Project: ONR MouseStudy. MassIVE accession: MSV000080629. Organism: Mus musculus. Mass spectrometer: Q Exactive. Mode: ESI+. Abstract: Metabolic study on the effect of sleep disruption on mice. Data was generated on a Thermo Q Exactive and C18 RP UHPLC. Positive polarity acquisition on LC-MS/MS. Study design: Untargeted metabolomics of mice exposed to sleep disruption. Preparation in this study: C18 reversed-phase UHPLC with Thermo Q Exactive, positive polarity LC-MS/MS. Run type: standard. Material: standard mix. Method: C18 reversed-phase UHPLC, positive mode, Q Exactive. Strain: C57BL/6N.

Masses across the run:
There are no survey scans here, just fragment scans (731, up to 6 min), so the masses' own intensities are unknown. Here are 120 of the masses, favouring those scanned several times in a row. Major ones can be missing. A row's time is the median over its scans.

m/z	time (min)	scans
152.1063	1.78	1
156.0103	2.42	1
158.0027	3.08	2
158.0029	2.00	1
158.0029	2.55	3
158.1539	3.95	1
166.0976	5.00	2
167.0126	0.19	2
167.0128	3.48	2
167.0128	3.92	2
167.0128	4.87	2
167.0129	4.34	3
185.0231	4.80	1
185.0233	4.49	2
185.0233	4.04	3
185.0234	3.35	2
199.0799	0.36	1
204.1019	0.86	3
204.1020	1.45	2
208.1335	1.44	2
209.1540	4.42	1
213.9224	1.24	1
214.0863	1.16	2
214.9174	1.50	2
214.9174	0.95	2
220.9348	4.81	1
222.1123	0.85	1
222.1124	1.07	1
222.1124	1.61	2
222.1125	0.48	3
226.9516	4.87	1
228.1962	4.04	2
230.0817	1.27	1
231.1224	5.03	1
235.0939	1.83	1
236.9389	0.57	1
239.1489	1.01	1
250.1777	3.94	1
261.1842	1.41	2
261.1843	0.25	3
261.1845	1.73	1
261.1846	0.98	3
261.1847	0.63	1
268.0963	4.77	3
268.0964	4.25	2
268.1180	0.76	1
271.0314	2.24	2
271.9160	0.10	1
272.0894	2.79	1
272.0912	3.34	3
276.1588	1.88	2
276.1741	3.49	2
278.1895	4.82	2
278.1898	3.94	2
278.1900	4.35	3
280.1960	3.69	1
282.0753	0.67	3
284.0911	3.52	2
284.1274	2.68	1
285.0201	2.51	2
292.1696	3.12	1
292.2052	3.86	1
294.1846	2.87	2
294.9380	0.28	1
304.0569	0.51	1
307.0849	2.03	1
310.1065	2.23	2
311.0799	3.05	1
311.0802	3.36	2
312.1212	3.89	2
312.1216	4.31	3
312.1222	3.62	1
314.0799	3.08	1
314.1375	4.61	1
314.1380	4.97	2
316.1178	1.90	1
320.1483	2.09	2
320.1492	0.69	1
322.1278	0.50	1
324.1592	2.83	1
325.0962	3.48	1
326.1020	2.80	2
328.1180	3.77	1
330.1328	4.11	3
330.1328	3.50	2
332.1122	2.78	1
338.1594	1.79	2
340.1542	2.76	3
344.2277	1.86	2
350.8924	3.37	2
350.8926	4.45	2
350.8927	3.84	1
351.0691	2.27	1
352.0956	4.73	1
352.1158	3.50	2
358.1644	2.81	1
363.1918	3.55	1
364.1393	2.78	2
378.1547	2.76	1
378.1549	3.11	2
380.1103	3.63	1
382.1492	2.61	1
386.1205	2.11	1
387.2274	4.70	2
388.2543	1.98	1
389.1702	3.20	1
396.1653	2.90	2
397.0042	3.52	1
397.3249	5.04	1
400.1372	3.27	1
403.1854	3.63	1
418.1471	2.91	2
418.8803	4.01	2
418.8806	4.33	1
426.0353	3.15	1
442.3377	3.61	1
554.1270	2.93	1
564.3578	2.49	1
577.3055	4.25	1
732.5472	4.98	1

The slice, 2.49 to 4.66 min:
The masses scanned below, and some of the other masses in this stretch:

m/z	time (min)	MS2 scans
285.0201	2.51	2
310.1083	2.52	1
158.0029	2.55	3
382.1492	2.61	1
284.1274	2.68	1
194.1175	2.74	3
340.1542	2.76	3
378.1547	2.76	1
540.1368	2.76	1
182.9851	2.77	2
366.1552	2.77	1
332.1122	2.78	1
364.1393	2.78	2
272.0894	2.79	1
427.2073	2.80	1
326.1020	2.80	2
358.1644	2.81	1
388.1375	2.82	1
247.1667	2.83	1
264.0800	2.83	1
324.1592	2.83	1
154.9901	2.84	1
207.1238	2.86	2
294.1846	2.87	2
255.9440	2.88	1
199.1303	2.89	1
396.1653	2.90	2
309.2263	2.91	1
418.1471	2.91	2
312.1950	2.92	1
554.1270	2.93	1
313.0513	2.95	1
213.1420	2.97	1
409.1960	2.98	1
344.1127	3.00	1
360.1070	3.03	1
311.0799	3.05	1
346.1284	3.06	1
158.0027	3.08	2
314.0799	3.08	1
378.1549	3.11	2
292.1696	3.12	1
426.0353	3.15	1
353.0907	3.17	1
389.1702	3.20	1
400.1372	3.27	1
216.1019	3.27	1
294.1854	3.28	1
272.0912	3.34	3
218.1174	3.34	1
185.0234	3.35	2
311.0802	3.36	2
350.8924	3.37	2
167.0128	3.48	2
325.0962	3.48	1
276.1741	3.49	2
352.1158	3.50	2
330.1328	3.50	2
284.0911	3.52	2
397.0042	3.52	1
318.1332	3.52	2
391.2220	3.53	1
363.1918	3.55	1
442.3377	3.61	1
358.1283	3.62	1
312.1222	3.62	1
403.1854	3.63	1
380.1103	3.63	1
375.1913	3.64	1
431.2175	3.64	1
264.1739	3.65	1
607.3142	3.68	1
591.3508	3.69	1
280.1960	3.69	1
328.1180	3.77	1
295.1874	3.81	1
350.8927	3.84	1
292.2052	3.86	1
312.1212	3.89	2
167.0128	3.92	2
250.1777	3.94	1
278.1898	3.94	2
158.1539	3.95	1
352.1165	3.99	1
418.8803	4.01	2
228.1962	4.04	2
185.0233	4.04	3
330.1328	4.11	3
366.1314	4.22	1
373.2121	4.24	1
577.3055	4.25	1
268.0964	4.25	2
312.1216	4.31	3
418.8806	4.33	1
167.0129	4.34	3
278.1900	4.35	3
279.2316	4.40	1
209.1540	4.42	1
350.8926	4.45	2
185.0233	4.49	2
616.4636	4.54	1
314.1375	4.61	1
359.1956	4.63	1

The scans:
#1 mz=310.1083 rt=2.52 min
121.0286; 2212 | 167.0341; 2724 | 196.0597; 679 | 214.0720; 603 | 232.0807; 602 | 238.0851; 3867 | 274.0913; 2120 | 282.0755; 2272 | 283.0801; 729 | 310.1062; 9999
C18H16NO4+; most likely C18H15NO4 as [M+H]+. No structure assigned. A better scan would help confirm this. Confidence 0.71.
Assigned peaks: 310.1062 C18H16NO4+ (precursor); 282.0755 C16H12NO4+ loss of C2H4; 238.0851 C15H12NO2+ loss of C3H4O2; 196.0597 C9H10NO4+; 167.0341 C8H7O4+; 121.0286 C7H5O2+

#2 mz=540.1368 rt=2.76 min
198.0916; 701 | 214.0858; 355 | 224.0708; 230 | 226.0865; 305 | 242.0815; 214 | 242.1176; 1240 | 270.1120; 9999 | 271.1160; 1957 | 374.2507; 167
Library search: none. Candidate ion formulas, none certain: C20H30NO14S+ 0.22.

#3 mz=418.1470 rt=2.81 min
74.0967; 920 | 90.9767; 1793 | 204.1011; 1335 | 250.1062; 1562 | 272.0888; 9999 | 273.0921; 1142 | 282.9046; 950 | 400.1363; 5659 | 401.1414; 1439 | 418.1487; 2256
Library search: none. No formula scored well. Neutral losses: H2O to 400.1363, C6H10O4 to 272.0888. By mass alone: 74.0967 C4H12N+.

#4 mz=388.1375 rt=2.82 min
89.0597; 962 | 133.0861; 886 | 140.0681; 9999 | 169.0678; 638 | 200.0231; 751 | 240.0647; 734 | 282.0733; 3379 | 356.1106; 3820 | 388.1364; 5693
Ion formula probably C18H23NNaO7+. Another ion of the same compound would help confirm this. Confidence 0.71.
Assigned peaks: 388.1364 C18H23NNaO7+ (precursor); 356.1106 C17H19NNaO6+ loss of CH4O; 282.0733 C14H13NNaO4+; 140.0681 C5H11NNaO2+; 133.0861 C6H13O3+; 89.0597 C4H9O2+

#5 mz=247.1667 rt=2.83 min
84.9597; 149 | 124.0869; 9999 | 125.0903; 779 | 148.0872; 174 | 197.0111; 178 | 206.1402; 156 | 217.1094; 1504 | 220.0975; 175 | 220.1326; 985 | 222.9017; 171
Ion formula C12H19N6+; adduct and structure open. A better scan would help confirm this. Confidence 0.92.
Assigned peaks: 124.0869 C6H10N3+

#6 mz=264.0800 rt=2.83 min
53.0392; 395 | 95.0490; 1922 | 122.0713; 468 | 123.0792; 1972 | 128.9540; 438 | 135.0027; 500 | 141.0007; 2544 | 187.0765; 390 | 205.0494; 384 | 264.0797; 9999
Tentatively N-(4,6-dimethylpyrimidin-2-yl)benzenesulfonamide, Cc1cc(C)nc(NS(=O)(=O)c2ccccc2)n1 (C12H13N3O2S, [M+H]+). Confidence 0.70. Likely class: Benzene and substituted derivatives.
Ranked candidates for C12H13N3O2S [M+H]+: N-(4,6-dimethylpyrimidin-2-yl)benzenesulfonamide, Cc1cc(C)nc(NS(=O)(=O)c2ccccc2)n1, p=70%; not listed, p=30%
Assigned peaks: 264.0797 C12H14N3O2S+ (precursor); 141.0007 C6H5O2S+; 123.0792 C6H9N3+•; 122.0713 C6H8N3+; 95.0490 C6H7O+; 53.0392 C4H5+

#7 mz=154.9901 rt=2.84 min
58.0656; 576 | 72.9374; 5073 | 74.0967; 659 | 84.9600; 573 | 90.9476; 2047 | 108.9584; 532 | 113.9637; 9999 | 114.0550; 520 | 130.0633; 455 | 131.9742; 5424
Likely inorganic or metal-containing ion. Confidence 0.80.

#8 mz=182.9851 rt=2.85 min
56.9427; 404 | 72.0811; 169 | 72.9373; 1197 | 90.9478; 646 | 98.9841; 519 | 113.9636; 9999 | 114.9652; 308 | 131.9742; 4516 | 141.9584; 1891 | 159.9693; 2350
Likely inorganic or metal-containing ion. Confidence 0.80.

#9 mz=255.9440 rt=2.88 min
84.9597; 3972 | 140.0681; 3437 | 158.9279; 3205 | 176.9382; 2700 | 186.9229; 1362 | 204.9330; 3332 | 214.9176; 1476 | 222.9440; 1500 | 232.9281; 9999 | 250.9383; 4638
Likely inorganic or metal-containing ion. Confidence 0.80.

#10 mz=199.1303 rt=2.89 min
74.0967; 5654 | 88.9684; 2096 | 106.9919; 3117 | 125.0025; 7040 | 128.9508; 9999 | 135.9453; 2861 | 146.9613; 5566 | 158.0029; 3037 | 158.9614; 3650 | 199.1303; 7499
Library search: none. No formula scored well. By mass alone: 74.0967 C4H12N+.

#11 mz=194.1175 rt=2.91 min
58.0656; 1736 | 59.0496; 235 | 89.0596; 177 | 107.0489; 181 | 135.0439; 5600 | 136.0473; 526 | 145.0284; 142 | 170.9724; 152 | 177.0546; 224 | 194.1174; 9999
Tentatively (4-carboxyphenyl)methyl-trimethylazanium, C[N+](C)(C)Cc1ccc(C(=O)O)cc1 (C11H16NO2, [M]+). Confidence 0.57.
Ranked candidates for C11H16NO2 [M]+: (4-carboxyphenyl)methyl-trimethylazanium, C[N+](C)(C)Cc1ccc(C(=O)O)cc1, p=57%; (3-carboxyphenyl)methyl-trimethylazanium, C[N+](C)(C)Cc1cccc(C(=O)O)c1, p=6%; not listed, p=37%
Assigned peaks: 194.1174 C11H16NO2+ (precursor); 135.0439 C8H7O2+ loss of C3H9N; 59.0496 C3H7O+; 58.0656 C3H8N+

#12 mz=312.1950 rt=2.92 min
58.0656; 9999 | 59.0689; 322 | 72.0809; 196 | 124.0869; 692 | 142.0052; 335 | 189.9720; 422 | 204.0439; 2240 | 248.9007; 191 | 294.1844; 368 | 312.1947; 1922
C20H26NO2+; most likely C20H25NO2 as [M+H]+. No structure assigned. Confidence 0.86.
Assigned peaks: 312.1947 C20H26NO2+ (precursor); 58.0656 C3H8N+

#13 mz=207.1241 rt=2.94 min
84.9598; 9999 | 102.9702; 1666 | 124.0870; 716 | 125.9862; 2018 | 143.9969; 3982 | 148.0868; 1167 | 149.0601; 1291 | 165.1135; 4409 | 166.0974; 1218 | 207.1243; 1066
Ion formula probably C10H15N4O+. A better scan would help confirm this. Some main peaks are unassigned, so the spectrum may be mixed.

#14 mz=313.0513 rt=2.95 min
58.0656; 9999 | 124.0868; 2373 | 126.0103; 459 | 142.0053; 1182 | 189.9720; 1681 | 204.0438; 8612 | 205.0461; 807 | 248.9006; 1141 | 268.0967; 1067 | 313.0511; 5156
C12H14ClN4O2S+; most likely C12H13ClN4O2S as [M+H]+. No structure assigned. Confidence 0.85. Likely class: Benzene and substituted derivatives. A better scan would help confirm this.
Ranked candidates for C12H13ClN4O2S [M+H]+: Cc1cc(C)nc(NS(=O)(=O)c2ccc(N)c(Cl)c2)n1, p=43%; Cc1cc(C)nc(NS(=O)(=O)c2ccc(N)cc2Cl)n1, p=13%; Cc1cc(C)nc(NS(=O)(=O)c2ccc(NCl)cc2)n1, p=3%; not listed, p=41%
Assigned peaks: 313.0511 C12H14ClN4O2S+ (precursor); 204.0438 C11H9ClN2+•; 189.9720 C6H5ClNO2S+; 142.0053 C6H5ClNO+; 126.0103 C6H5ClN+; 124.0868 C6H10N3+; 58.0656 C3H8N+

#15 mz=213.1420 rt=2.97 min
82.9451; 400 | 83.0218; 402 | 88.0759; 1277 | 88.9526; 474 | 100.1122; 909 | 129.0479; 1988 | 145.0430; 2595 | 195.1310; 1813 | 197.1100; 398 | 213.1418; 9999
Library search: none. No formula scored well. Neutral losses: H2O to 195.1310. By mass alone: 100.1122 C6H14N+.

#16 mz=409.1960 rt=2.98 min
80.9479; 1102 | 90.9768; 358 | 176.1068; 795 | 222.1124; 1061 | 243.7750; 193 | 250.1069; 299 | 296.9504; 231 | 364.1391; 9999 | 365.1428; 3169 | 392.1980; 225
Ion formula probably C20H29N2O7+. Another ion of the same compound would help confirm this. Confidence 0.55.
Assigned peaks: 364.1391 C18H22NO7+ loss of C2H7N; 222.1124 C12H16NO3+; 176.1068 C11H14NO+

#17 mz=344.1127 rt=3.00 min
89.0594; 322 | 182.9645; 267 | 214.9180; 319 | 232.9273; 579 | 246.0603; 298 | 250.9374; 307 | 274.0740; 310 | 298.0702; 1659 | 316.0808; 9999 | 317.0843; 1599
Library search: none. Candidate ion formulas, none certain: C18H18NO6+ 0.73. If right, neutral C18H17NO6, [M+H]+. Assuming C18H18NO6+: fragment formulas: 316.0808 C16H14NO6+, 298.0702 C16H12NO5+. Neutral losses: C2H4 to 316.0808, C2H6O to 298.0702.

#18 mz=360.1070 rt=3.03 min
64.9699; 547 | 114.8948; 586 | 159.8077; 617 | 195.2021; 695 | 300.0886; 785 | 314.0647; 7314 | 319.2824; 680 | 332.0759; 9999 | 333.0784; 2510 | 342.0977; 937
C18H18NO7+; most likely C18H17NO7 as [M+H]+. No structure assigned. Confidence 0.77.
Assigned peaks: 342.0977 C18H16NO6+ loss of H2O; 332.0759 C16H14NO7+ loss of C2H4; 314.0647 C16H12NO6+ loss of C2H6O

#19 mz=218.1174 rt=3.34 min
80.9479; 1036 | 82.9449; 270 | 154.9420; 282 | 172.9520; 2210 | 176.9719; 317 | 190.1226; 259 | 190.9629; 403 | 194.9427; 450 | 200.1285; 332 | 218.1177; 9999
Likely inorganic or metal-containing ion. Confidence 0.80.

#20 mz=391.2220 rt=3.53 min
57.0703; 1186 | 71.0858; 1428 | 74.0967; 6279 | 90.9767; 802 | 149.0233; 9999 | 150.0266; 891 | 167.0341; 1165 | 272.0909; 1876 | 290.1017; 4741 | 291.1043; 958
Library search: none. Candidate ion formulas, none certain: C21H31N2O5+ 0.57. If right, neutral C21H30N2O5, [M+H]+. Assuming C21H31N2O5+: assigned ions: 290.1017 C15H16NO5+, 167.0341 C8H7O4+, 149.0233 C8H5O3+, 74.0967 C4H12N+, 71.0858 C5H11+, 57.0703 C4H9+.

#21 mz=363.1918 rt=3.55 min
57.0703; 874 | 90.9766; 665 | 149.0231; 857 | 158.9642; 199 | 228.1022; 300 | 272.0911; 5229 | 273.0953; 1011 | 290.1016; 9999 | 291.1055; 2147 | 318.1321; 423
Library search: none. Candidate ion formulas, none certain: C19H27N2O5+ 0.08. By mass alone: 57.0703 C4H9+.

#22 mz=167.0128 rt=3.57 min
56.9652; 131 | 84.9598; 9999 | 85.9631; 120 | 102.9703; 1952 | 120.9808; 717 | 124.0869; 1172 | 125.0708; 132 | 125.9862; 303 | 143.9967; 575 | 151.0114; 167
Reads as calcium adduct ion (CaC5H7N2O2+). Confidence 0.89.

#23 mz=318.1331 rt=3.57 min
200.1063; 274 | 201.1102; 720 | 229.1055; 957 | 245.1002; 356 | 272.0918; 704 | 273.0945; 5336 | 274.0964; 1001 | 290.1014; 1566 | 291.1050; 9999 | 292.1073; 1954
Ion formula probably C17H20NO5+. A better scan would help confirm this. Some main peaks are unassigned, so the spectrum may be mixed.

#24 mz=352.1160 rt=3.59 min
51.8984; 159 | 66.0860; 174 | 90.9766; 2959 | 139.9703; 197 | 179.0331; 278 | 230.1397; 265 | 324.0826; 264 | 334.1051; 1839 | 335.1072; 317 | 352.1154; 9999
Ion formula C18H19NNaO5+; adduct and structure open. A better scan would help confirm this.

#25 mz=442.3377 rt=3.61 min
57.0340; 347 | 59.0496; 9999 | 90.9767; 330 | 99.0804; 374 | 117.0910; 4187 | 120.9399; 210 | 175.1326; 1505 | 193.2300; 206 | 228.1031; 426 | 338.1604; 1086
Likely PPG (7), CC(O)COC(C)COC(C)COC(C)COC(C)COC(C)COC(C)CO (C21H44O8, [M+NH4]+). Confidence 0.84. Likely class: Organooxygen compounds.
Ranked candidates for C21H44O8 [M+NH4]+: PPG (7), CC(O)COC(C)COC(C)COC(C)COC(C)COC(C)COC(C)CO, p=84%; CC(O)COCC(C)OCC(C)OCC(C)OCC(C)OCC(C)OCC(C)O, p=3%; not listed, p=13%
Assigned peaks: 175.1326 C9H19O3+; 117.0910 C6H13O2+; 59.0496 C3H7O+

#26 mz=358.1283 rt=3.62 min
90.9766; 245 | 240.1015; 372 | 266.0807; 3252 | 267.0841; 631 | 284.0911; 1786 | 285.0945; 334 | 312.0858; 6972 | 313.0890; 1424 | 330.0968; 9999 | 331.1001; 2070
C19H20NO6+; most likely C19H19NO6 as [M+H]+. No structure assigned. Confidence 0.88.
Ranked candidates for C19H19NO6 [M+H]+: CCOC(=O)c1cn2c(cc1=O)-c1cc3c(cc1CC2)OCC(O)CO3, p=10%; not listed, p=90%
Assigned peaks: 330.0968 C17H16NO6+ loss of C2H4; 312.0858 C17H14NO5+ loss of C2H6O; 284.0911 C16H14NO4+ loss of C3H6O2; 266.0807 C16H12NO3+ loss of C3H8O3

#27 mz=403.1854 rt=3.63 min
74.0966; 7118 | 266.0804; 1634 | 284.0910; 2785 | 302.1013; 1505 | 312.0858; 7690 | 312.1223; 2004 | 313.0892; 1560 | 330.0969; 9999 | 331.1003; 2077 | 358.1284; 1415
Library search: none. No formula scored well. Neutral losses: C2H7N to 358.1284, C3H9NO2 to 312.1223. By mass alone: 74.0966 C4H12N+.

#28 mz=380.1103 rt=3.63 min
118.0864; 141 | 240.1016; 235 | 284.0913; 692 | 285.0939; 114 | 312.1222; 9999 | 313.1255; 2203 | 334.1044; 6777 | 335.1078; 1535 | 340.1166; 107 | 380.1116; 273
Appears at about the same time as scan 26, and together they fit one molecule, C19H19NO6, as [M+H]+ there and [M+Na]+ here. So this ion is probably C19H19NNaO6+.
Assigned peaks: 380.1116 C19H19NNaO6+ (precursor); 334.1044 C18H17NNaO4+ loss of CH2O2; 312.1222 C18H18NO4+ loss of CHNaO2; 284.0913 C16H14NO4+ loss of C3H5NaO2

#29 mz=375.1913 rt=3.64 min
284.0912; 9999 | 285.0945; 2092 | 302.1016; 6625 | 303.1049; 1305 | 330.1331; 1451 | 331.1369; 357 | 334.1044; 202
Ion formula probably C20H27N2O5+. Some main peaks are unassigned, so the spectrum may be mixed.

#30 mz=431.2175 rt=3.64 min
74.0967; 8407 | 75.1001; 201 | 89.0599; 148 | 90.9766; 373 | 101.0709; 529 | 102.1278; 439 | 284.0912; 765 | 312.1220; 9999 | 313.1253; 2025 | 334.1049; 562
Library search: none. Candidate ion formulas, none certain: C23H31N2O6+ 0.26. By mass alone: 101.0709 C4H9N2O+, 74.0967 C4H12N+.

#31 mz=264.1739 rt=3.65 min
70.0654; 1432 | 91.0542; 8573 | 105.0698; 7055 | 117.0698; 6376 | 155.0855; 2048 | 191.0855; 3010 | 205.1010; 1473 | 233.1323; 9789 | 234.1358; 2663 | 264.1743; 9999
Likely Nortriptyline, CNCCC=C1c2ccccc2CCc2ccccc21 (C19H21N, [M+H]+). Confidence 0.74. Likely class: Dibenzocycloheptenes.
Ranked candidates for C19H21N [M+H]+: Nortriptyline, CNCCC=C1c2ccccc2CCc2ccccc21, p=74%; not listed, p=26%
Assigned peaks: 264.1743 C19H22N+ (precursor); 233.1323 C18H17+ loss of CH5N; 205.1010 C16H13+ (*C=C1c2ccccc2CCc2ccccc21); 191.0855 C15H11+ loss of C4H11N; 155.0855 C12H11+; 117.0698 C9H9+; 105.0698 C8H9+; 91.0542 C7H7+ benzyl/tropylium; 70.0654 C4H8N+

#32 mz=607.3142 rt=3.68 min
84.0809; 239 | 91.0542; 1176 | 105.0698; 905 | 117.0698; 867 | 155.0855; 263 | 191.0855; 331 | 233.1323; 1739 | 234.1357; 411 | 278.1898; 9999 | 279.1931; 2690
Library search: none. No formula scored well. By mass alone: 117.0698 C9H9+, 105.0698 C8H9+, 91.0542 C7H7+.

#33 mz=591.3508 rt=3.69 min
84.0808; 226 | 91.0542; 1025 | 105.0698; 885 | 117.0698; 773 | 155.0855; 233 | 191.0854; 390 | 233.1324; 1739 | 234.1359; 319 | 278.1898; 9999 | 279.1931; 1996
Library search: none. No formula scored well. By mass alone: 117.0698 C9H9+, 105.0698 C8H9+, 91.0542 C7H7+.

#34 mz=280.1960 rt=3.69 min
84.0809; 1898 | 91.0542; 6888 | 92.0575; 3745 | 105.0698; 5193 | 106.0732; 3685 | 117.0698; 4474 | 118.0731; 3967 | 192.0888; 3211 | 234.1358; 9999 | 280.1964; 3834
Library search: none. No formula scored well.

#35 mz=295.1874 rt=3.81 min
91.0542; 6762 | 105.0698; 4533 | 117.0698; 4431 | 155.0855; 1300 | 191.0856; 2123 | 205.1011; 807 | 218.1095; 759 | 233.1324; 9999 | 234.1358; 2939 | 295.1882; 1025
Ion formula C20H24NO+; adduct and structure open. Confidence 0.98. Likely class: Dibenzocycloheptenes. What was isolated is the M+1 isotope of that ion.

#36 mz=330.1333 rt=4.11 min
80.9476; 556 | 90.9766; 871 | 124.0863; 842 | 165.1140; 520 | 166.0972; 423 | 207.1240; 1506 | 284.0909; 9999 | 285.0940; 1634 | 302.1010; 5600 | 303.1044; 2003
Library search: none. No formula scored well. Neutral losses: C2H6O to 284.0909. By mass alone: 124.0863 C6H10N3+.

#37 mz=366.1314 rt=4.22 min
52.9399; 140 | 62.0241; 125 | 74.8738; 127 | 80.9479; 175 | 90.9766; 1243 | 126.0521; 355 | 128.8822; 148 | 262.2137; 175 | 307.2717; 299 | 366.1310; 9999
Ion formula C19H21NNaO5+; adduct and structure open. Another ion of the same compound would help confirm this.

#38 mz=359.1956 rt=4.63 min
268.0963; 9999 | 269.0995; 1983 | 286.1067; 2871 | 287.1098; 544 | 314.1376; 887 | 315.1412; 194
Ion formula probably C20H27N2O4+. Some main peaks are unassigned, so the spectrum may be mixed.

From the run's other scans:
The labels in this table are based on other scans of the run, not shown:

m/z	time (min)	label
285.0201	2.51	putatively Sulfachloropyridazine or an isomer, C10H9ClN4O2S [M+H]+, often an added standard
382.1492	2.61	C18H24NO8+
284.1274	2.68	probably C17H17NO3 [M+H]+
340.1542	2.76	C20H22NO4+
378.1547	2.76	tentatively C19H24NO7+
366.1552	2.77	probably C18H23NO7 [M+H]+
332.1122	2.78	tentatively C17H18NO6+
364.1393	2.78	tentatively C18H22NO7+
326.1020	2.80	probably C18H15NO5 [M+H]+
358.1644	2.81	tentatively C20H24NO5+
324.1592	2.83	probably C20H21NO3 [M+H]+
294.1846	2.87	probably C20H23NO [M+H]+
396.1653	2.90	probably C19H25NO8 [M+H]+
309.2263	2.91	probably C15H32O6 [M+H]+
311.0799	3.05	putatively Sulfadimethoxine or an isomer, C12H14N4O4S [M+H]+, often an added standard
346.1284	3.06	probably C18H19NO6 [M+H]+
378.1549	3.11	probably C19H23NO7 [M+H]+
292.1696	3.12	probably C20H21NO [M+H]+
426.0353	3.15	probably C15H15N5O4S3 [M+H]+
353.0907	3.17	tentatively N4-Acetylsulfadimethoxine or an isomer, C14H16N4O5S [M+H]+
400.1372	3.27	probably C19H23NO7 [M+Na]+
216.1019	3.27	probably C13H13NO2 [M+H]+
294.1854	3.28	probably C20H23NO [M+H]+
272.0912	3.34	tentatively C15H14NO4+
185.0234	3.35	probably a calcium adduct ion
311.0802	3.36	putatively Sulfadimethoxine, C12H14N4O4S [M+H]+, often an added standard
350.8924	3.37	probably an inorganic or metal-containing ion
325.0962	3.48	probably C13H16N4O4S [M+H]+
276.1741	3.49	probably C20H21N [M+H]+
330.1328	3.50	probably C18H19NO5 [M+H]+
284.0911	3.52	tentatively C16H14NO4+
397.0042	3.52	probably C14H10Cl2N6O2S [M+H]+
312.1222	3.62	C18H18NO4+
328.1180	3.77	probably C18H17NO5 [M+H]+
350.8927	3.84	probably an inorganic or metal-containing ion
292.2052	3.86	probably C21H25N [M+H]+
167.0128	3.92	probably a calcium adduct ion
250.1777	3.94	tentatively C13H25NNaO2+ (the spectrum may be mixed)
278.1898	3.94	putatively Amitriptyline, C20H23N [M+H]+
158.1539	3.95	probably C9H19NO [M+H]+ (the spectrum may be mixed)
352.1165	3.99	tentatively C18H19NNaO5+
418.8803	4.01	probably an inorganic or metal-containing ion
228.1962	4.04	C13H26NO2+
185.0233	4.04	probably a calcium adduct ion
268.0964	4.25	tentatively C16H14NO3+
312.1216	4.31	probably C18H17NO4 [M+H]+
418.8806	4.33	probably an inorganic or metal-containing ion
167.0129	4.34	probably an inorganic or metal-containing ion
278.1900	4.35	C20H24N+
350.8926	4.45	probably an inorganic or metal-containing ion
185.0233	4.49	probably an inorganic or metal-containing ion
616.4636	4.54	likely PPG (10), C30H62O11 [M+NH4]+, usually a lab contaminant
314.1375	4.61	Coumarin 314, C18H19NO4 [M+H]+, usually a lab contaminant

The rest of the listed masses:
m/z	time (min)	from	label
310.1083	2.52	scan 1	probably C18H15NO4 [M+H]+
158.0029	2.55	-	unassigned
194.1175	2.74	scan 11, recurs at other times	tentatively (4-carboxyphenyl)methyl-trimethylazanium, C11H16NO2 [M]+, usually a lab contaminant (perhaps background, or a peak's tail)
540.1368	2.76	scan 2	unassigned
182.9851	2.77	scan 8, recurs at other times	probably an inorganic or metal-containing ion (perhaps background, or a peak's tail)
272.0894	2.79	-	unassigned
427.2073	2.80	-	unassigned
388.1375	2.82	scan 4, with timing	probably [M+Na]+ of the molecule that gives 366.1552 (C18H23NO7)
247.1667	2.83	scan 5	probably C12H19N6+
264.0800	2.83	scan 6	tentatively N-(4,6-dimethylpyrimidin-2-yl)benzenesulfonamide, C12H13N3O2S [M+H]+, often an added standard
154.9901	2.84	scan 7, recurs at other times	probably an inorganic or metal-containing ion (perhaps background, or a peak's tail)
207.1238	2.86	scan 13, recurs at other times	tentatively C10H15N4O+ (the spectrum may be mixed) (perhaps background, or a peak's tail)
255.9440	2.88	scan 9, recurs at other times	probably an inorganic or metal-containing ion (perhaps background, or a peak's tail)
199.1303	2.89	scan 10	unassigned
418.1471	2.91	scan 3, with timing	probably [M+Na]+ of the molecule that gives 396.1653 (C19H25NO8)
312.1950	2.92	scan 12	probably C20H25NO2 [M+H]+
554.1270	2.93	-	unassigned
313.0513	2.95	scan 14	probably C12H13ClN4O2S [M+H]+
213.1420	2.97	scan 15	unassigned
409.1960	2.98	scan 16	tentatively C20H29N2O7+
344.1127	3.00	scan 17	unassigned
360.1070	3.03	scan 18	probably C18H17NO7 [M+H]+
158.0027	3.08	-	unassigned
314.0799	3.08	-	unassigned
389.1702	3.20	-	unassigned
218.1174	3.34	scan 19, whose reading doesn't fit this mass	unassigned
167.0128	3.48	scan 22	probably a calcium adduct ion
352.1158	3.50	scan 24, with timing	probably [M+Na]+ of the molecule that gives 330.1328 (C18H19NO5)
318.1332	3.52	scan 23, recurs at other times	tentatively C17H20NO5+ (the spectrum may be mixed) (perhaps background, or a peak's tail)
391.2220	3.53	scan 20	unassigned
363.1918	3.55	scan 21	unassigned
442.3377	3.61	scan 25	likely PPG (7), C21H44O8 [M+NH4]+, usually a lab contaminant
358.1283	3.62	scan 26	probably C19H19NO6 [M+H]+
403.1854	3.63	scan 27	unassigned
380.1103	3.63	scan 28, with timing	probably [M+Na]+ of the molecule that gives 358.1283 (C19H19NO6)
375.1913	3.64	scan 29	tentatively C20H27N2O5+ (the spectrum may be mixed)
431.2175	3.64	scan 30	unassigned
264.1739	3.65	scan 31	likely Nortriptyline, C19H21N [M+H]+
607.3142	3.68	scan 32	unassigned
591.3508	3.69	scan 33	unassigned
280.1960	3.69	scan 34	unassigned
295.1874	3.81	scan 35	perhaps an isotope peak of C20H24NO+
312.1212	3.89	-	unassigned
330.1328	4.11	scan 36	unassigned
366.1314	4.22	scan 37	probably C19H21NNaO5+
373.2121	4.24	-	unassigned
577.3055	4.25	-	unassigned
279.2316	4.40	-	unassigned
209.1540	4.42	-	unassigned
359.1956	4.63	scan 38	tentatively C20H27N2O4+ (the spectrum may be mixed)

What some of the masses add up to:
- At 2.77 min, 2 masses probably come from one molecule, C18H23NO7: 366.1552 [M+H]+ and 388.1375 [M+Na]+.
- At 2.90 min, 2 masses probably come from one molecule, C19H25NO8: 396.1653 [M+H]+ and 418.1471 [M+Na]+.
- At 3.50 min, 2 masses probably come from one molecule, C18H19NO5: 330.1328 [M+H]+ and 352.1158 [M+Na]+.
- At 3.62 min, 2 masses probably come from one molecule, C19H19NO6: 358.1283 [M+H]+ and 380.1103 [M+Na]+.